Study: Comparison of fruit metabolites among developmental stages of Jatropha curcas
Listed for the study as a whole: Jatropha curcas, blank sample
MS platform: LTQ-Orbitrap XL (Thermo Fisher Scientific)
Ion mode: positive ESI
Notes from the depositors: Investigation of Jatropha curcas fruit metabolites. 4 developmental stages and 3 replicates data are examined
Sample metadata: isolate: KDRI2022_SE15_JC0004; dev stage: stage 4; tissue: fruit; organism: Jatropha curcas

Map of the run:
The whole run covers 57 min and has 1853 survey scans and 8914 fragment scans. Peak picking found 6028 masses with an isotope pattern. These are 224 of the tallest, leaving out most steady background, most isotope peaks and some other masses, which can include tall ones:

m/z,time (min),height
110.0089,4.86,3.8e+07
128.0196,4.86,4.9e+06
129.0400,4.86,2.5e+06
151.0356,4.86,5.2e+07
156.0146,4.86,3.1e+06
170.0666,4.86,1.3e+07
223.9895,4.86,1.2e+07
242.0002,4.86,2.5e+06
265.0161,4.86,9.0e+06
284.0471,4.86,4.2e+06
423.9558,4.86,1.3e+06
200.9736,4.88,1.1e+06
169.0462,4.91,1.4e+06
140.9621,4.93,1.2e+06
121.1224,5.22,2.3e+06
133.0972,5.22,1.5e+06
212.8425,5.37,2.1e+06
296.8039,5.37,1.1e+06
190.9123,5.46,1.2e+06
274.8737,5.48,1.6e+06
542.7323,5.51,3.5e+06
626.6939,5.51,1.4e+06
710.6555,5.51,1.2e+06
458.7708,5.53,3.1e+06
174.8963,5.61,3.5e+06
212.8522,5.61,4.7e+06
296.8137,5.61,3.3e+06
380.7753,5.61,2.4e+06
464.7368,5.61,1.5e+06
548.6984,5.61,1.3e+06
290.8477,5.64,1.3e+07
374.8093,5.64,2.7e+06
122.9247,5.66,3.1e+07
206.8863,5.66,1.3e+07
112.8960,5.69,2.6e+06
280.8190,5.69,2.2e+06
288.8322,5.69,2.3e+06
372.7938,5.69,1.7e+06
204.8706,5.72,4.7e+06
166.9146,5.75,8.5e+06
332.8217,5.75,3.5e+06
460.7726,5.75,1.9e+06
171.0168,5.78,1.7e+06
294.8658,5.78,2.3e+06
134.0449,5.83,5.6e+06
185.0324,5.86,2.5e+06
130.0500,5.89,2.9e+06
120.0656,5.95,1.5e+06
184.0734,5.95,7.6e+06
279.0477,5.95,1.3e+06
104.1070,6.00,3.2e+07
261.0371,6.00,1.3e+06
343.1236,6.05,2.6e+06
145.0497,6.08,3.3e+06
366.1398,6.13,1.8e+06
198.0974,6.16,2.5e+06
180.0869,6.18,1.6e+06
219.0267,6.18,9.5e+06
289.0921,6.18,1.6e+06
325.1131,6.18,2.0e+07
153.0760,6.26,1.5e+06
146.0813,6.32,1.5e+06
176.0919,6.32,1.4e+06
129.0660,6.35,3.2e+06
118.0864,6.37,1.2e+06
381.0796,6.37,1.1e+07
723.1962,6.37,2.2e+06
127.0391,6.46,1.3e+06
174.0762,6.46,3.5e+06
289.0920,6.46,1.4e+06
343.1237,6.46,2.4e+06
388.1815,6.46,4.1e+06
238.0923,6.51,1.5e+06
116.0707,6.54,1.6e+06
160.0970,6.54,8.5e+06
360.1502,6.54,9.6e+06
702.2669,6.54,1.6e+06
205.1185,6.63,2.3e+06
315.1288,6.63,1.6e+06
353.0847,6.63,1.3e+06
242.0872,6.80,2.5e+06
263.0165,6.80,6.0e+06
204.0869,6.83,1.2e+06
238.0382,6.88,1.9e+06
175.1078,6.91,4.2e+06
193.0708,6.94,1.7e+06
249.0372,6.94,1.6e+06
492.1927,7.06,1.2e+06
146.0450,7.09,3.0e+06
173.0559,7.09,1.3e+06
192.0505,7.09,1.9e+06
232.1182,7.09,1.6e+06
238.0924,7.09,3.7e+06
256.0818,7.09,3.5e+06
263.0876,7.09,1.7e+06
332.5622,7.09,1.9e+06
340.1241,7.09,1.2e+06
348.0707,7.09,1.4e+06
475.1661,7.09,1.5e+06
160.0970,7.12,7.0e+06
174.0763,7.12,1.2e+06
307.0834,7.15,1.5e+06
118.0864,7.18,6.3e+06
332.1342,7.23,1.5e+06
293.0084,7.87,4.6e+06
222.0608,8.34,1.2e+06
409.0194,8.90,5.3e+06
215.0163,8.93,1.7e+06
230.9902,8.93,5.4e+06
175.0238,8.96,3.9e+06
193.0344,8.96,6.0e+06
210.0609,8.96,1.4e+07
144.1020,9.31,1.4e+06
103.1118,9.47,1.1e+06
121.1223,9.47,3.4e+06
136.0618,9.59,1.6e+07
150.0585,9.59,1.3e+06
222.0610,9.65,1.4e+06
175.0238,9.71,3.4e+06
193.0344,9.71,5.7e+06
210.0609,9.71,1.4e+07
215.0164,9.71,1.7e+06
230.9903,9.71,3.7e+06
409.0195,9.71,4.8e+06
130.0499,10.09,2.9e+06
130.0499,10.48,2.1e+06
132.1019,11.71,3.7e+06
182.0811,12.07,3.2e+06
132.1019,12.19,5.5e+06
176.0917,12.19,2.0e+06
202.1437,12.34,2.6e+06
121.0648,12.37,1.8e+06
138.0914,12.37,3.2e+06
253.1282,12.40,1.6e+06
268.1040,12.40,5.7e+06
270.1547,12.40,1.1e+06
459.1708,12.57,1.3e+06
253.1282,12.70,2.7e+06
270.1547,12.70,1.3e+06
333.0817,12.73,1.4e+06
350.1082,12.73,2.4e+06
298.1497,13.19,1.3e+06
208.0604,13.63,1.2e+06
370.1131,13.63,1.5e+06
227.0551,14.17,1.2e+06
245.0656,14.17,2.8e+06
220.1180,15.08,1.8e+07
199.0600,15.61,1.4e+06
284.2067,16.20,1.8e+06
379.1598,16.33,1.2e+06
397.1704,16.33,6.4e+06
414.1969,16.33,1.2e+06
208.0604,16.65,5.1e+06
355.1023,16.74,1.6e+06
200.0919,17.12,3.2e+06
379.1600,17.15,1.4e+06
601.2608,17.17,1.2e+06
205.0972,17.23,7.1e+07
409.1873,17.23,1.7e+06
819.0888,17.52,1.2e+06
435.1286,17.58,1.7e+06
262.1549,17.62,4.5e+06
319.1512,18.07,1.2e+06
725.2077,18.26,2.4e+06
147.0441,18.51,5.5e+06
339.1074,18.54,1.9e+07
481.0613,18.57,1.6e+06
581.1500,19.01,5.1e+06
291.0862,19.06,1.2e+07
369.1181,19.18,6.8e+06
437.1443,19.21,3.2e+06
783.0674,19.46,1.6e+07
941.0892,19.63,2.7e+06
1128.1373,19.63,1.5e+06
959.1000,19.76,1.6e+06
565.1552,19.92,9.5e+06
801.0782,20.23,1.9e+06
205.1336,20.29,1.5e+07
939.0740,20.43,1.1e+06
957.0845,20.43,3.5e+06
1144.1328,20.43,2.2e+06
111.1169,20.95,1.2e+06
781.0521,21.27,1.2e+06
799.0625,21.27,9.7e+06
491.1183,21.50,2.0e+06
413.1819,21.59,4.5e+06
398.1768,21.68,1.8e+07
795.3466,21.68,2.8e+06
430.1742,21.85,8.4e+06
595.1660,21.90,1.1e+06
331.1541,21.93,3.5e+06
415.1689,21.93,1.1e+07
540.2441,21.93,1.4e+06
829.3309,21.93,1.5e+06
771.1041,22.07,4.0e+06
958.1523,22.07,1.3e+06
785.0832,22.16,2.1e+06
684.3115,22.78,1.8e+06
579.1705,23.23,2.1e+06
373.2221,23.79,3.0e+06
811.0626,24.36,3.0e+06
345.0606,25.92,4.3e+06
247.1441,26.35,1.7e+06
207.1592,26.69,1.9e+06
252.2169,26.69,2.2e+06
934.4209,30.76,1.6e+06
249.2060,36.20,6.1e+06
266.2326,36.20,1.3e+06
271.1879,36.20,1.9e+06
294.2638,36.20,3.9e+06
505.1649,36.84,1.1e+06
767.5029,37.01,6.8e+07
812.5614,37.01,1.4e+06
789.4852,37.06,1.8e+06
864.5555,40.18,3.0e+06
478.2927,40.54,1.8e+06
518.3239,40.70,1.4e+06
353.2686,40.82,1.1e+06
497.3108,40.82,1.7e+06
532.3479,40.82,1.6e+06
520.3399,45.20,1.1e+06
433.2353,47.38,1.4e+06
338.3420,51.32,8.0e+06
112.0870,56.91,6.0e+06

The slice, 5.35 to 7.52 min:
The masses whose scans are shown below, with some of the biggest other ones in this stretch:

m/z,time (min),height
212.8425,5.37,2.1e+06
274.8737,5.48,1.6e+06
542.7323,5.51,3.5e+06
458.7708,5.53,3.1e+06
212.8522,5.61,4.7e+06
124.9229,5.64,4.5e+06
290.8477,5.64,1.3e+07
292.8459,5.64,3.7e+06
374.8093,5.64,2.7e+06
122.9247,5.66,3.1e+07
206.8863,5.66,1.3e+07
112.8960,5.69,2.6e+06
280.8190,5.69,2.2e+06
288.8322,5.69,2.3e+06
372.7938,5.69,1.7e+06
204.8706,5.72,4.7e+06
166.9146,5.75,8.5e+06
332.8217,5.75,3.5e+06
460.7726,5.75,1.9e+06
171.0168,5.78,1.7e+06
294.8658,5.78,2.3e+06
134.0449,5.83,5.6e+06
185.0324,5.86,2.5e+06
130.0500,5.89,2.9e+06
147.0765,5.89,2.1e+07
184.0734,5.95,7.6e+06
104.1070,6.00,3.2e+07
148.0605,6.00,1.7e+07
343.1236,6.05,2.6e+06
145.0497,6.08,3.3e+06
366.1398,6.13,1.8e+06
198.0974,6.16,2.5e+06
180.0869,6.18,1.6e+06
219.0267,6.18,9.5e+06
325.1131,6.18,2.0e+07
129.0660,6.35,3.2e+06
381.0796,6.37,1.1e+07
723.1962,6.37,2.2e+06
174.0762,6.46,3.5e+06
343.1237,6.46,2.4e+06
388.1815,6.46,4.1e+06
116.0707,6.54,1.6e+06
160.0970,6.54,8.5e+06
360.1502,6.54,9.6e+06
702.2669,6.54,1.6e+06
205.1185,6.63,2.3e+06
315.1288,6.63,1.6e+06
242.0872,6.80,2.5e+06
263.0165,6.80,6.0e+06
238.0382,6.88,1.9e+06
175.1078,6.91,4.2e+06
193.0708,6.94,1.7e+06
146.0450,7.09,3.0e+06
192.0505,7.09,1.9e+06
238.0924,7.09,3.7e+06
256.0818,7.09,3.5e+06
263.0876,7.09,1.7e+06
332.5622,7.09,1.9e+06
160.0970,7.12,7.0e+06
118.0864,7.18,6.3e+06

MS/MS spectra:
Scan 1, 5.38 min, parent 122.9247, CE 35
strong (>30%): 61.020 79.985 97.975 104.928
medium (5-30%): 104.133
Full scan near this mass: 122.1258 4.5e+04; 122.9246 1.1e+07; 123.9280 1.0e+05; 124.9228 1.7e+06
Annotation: Likely inorganic or metal-containing ion.

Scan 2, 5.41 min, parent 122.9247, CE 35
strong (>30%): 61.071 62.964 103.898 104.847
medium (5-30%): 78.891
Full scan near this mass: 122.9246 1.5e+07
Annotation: Likely inorganic or metal-containing ion.

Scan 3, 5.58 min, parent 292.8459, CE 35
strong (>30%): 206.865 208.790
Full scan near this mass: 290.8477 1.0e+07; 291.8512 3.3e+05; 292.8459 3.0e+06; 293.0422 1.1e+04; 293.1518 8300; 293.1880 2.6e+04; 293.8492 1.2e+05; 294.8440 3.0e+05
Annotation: Likely inorganic or metal-containing ion.

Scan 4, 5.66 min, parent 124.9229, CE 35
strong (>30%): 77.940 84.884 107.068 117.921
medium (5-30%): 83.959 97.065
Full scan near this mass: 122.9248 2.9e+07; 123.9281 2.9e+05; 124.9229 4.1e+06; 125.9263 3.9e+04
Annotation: Likely inorganic or metal-containing ion.

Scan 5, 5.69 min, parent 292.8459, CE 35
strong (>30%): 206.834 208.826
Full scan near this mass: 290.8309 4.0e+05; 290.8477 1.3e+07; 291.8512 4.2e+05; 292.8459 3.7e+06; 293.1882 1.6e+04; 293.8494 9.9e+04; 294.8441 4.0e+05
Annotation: Likely inorganic or metal-containing ion.

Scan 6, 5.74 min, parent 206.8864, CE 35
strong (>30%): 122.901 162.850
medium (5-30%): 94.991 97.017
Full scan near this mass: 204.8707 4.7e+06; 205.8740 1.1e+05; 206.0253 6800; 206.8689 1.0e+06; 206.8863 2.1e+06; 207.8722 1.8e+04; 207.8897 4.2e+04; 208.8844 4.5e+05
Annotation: Likely inorganic or metal-containing ion.

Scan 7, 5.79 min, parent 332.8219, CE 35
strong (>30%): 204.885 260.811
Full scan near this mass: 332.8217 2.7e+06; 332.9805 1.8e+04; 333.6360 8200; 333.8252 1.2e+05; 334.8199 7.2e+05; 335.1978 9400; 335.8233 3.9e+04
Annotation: Likely inorganic or metal-containing ion.

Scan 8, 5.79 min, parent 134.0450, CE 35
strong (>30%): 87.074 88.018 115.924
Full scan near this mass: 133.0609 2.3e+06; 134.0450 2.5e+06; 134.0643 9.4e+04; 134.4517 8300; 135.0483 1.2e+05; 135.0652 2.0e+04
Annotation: Tentative composition C4H8NO4+. A better scan would help confirm this. Some main peaks are unassigned, so the spectrum may be mixed.

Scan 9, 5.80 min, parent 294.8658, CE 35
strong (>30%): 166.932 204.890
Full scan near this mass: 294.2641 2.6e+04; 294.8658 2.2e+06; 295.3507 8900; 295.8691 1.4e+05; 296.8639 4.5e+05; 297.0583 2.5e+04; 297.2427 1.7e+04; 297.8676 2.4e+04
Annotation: Likely inorganic or metal-containing ion.

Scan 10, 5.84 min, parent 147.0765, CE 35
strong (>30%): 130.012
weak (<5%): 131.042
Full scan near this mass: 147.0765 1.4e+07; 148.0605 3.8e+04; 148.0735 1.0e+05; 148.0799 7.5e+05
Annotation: Tentative composition C5H11N2O3+. This ion alone may not settle the call. Some main peaks are unassigned, so the spectrum may be mixed.

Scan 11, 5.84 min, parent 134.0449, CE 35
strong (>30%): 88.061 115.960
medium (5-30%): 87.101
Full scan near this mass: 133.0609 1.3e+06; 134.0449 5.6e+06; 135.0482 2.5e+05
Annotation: Tentative composition C4H8NO4+. A better scan would help confirm this. Some main peaks are unassigned, so the spectrum may be mixed.

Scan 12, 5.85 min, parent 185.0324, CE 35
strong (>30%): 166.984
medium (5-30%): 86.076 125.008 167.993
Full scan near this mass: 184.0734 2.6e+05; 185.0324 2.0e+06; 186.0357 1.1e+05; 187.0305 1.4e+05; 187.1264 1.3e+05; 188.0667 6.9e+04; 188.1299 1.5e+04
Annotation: Comes out with scan 10, and the two masses fit one molecule, C5H10N2O3, as [M+H]+ there and [M+K]+ here. So this ion is probably C5H10KN2O3+.

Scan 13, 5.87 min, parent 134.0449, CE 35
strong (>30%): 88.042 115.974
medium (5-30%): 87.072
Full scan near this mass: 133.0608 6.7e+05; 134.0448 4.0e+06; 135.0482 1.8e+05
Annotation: Tentative composition C4H8NO4+. A better scan would help confirm this. Some main peaks are unassigned, so the spectrum may be mixed.

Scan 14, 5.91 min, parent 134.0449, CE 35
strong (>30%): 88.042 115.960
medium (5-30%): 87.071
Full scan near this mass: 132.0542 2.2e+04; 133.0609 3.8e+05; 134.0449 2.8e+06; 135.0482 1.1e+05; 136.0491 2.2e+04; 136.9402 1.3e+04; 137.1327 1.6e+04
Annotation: Tentative composition C4H8NO4+. Some main peaks are unassigned, so the spectrum may be mixed.

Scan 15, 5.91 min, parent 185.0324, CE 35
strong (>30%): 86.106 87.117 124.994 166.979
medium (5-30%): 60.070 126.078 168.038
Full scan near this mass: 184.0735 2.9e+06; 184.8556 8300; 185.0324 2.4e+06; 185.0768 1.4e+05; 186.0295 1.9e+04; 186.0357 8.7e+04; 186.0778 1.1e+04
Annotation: Elutes with scan 10, and together they fit one molecule, C5H10N2O3, as [M+H]+ there and [M+K]+ here. That would make the ion C5H10KN2O3+.

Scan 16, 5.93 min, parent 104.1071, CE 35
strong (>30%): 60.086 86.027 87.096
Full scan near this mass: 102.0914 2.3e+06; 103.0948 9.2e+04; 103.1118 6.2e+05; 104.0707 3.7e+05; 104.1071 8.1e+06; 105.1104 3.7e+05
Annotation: Tentative composition C5H14NO+. Some main peaks are unassigned, so the spectrum may be mixed.

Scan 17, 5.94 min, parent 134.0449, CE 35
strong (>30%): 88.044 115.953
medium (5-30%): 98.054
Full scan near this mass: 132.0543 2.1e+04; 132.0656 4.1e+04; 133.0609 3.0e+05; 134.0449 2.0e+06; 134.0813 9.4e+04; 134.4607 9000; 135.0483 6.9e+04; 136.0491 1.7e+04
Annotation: Tentative composition C4H8NO4+. A better scan would help confirm this. Some main peaks are unassigned, so the spectrum may be mixed.

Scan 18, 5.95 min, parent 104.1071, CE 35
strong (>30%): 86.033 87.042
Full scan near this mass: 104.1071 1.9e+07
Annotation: The ion is C5H14NO+. A better scan would help confirm this. Some main peaks are unassigned, so the spectrum may be mixed.

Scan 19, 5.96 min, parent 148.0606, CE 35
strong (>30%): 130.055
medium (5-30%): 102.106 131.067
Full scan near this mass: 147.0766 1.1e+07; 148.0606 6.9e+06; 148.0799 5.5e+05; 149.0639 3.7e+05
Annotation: Tentative composition C5H10NO4+. Some main peaks are unassigned, so the spectrum may be mixed.

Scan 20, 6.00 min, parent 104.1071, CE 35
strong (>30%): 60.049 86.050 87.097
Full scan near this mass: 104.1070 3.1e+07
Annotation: The ion is C5H14NO+. A better scan would help confirm this. Some main peaks are unassigned, so the spectrum may be mixed.

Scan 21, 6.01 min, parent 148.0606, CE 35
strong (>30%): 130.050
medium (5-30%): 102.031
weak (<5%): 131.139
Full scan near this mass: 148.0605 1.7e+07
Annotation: The ion is C5H10NO4+.
Peak formulas, by exact mass:
- m/z 130.050 C5H8NO3+ (H2O lost)
Candidates for C5H9NO4 [M+H]+, with the chance of each:
- 0.26 glutamic acid, NC(CCC(=O)O)C(=O)O
- 0.74 none of these

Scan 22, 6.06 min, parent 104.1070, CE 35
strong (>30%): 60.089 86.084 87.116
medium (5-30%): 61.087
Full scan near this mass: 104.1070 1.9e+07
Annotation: Tentative composition C5H14NO+. A better scan would help confirm this. Some main peaks are unassigned, so the spectrum may be mixed.

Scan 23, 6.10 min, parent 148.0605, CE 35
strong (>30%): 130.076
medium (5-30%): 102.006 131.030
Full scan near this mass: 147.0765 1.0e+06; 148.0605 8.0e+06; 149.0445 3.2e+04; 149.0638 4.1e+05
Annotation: Tentative composition C5H10NO4+. A better scan would help confirm this. Some main peaks are unassigned, so the spectrum may be mixed.

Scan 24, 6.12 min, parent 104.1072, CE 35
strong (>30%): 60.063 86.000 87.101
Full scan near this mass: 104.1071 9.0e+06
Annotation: Tentative composition C5H14NO+. A better scan would help confirm this. Some main peaks are unassigned, so the spectrum may be mixed.

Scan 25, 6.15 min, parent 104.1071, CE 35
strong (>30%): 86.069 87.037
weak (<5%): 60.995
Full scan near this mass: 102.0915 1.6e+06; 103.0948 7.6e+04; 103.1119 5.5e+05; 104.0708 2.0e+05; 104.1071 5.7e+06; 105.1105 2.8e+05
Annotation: Tentative composition C5H14NO+. A better scan would help confirm this. Some main peaks are unassigned, so the spectrum may be mixed.

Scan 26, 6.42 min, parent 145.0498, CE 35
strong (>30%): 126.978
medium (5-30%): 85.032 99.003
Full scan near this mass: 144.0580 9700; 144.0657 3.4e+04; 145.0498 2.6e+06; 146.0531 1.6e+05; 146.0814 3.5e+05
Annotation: Tentative composition C6H9O4+. Some main peaks are unassigned, so the spectrum may be mixed.

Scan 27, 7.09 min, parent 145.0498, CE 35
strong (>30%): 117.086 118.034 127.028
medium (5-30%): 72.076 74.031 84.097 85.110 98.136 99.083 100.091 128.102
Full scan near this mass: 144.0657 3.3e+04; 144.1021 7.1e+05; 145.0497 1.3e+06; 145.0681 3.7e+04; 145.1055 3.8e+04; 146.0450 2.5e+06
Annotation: Tentative composition C6H9O4+. A better scan would help confirm this. Some main peaks are unassigned, so the spectrum may be mixed.

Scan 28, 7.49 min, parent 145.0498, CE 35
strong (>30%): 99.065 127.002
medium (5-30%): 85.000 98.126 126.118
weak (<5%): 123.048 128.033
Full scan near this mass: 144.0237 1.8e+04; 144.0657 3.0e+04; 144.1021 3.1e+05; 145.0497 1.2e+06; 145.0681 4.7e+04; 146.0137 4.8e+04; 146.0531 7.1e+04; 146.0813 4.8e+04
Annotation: Tentative composition C6H9O4+. A better scan would help confirm this. Some main peaks are unassigned, so the spectrum may be mixed.

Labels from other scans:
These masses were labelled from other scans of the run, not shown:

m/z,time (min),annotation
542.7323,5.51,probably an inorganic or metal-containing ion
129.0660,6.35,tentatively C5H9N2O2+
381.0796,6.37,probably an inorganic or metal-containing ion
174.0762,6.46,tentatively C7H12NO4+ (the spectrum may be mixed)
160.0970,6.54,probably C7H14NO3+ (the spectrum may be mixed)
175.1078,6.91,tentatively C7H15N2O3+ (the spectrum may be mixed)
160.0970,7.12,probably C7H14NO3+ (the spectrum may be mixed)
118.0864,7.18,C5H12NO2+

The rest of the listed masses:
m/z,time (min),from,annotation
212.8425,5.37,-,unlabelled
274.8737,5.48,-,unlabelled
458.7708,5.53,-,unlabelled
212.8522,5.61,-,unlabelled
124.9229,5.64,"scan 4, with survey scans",probably an isotope peak of 122.9247
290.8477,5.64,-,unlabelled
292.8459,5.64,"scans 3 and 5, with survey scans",probably an isotope peak of 290.8477
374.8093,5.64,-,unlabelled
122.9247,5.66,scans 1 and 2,probably an inorganic or metal-containing ion
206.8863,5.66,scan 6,probably an inorganic or metal-containing ion
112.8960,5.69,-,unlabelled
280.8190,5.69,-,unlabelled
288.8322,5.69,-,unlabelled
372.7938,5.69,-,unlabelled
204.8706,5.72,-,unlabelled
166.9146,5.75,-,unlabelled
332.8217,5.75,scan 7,probably an inorganic or metal-containing ion
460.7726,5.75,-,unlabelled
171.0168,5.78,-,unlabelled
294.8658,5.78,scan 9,probably an inorganic or metal-containing ion
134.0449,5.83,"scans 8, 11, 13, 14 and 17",tentatively C4H8NO4+ (the spectrum may be mixed)
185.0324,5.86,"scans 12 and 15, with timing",probably [M+K]+ of the molecule that gives 147.0765 (tentatively C5H10N2O3)
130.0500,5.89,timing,probably [M+H-NH3]+ of the molecule that gives 147.0765 (tentatively C5H10N2O3)
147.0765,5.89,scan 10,"tentatively C5H11N2O3+ (the spectrum may be mixed), which with 185.0324 and 130.0500 fits [M+H]+ of C5H10N2O3"
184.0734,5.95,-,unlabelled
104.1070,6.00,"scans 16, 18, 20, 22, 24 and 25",tentatively C5H14NO+ (the spectrum may be mixed)
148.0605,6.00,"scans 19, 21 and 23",tentatively C5H10NO4+ (the spectrum may be mixed)
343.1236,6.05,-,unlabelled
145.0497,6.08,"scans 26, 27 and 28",tentatively C6H9O4+ (the spectrum may be mixed)
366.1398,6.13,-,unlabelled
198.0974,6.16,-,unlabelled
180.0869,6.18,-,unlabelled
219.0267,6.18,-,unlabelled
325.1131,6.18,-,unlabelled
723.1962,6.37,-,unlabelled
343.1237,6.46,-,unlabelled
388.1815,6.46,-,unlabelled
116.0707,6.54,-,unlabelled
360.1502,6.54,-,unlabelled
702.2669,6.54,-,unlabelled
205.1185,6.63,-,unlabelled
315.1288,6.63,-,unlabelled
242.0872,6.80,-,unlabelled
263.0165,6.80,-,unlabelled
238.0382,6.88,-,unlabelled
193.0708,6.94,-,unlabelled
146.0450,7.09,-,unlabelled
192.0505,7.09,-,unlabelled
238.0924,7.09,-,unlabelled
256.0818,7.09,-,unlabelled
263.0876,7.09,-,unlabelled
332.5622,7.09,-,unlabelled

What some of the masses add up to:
- At 5.89 min, 3 masses probably come from one molecule, C5H10N2O3: 147.0765 [M+H]+, 185.0324 [M+K]+ and 130.0500 [M+H-NH3]+.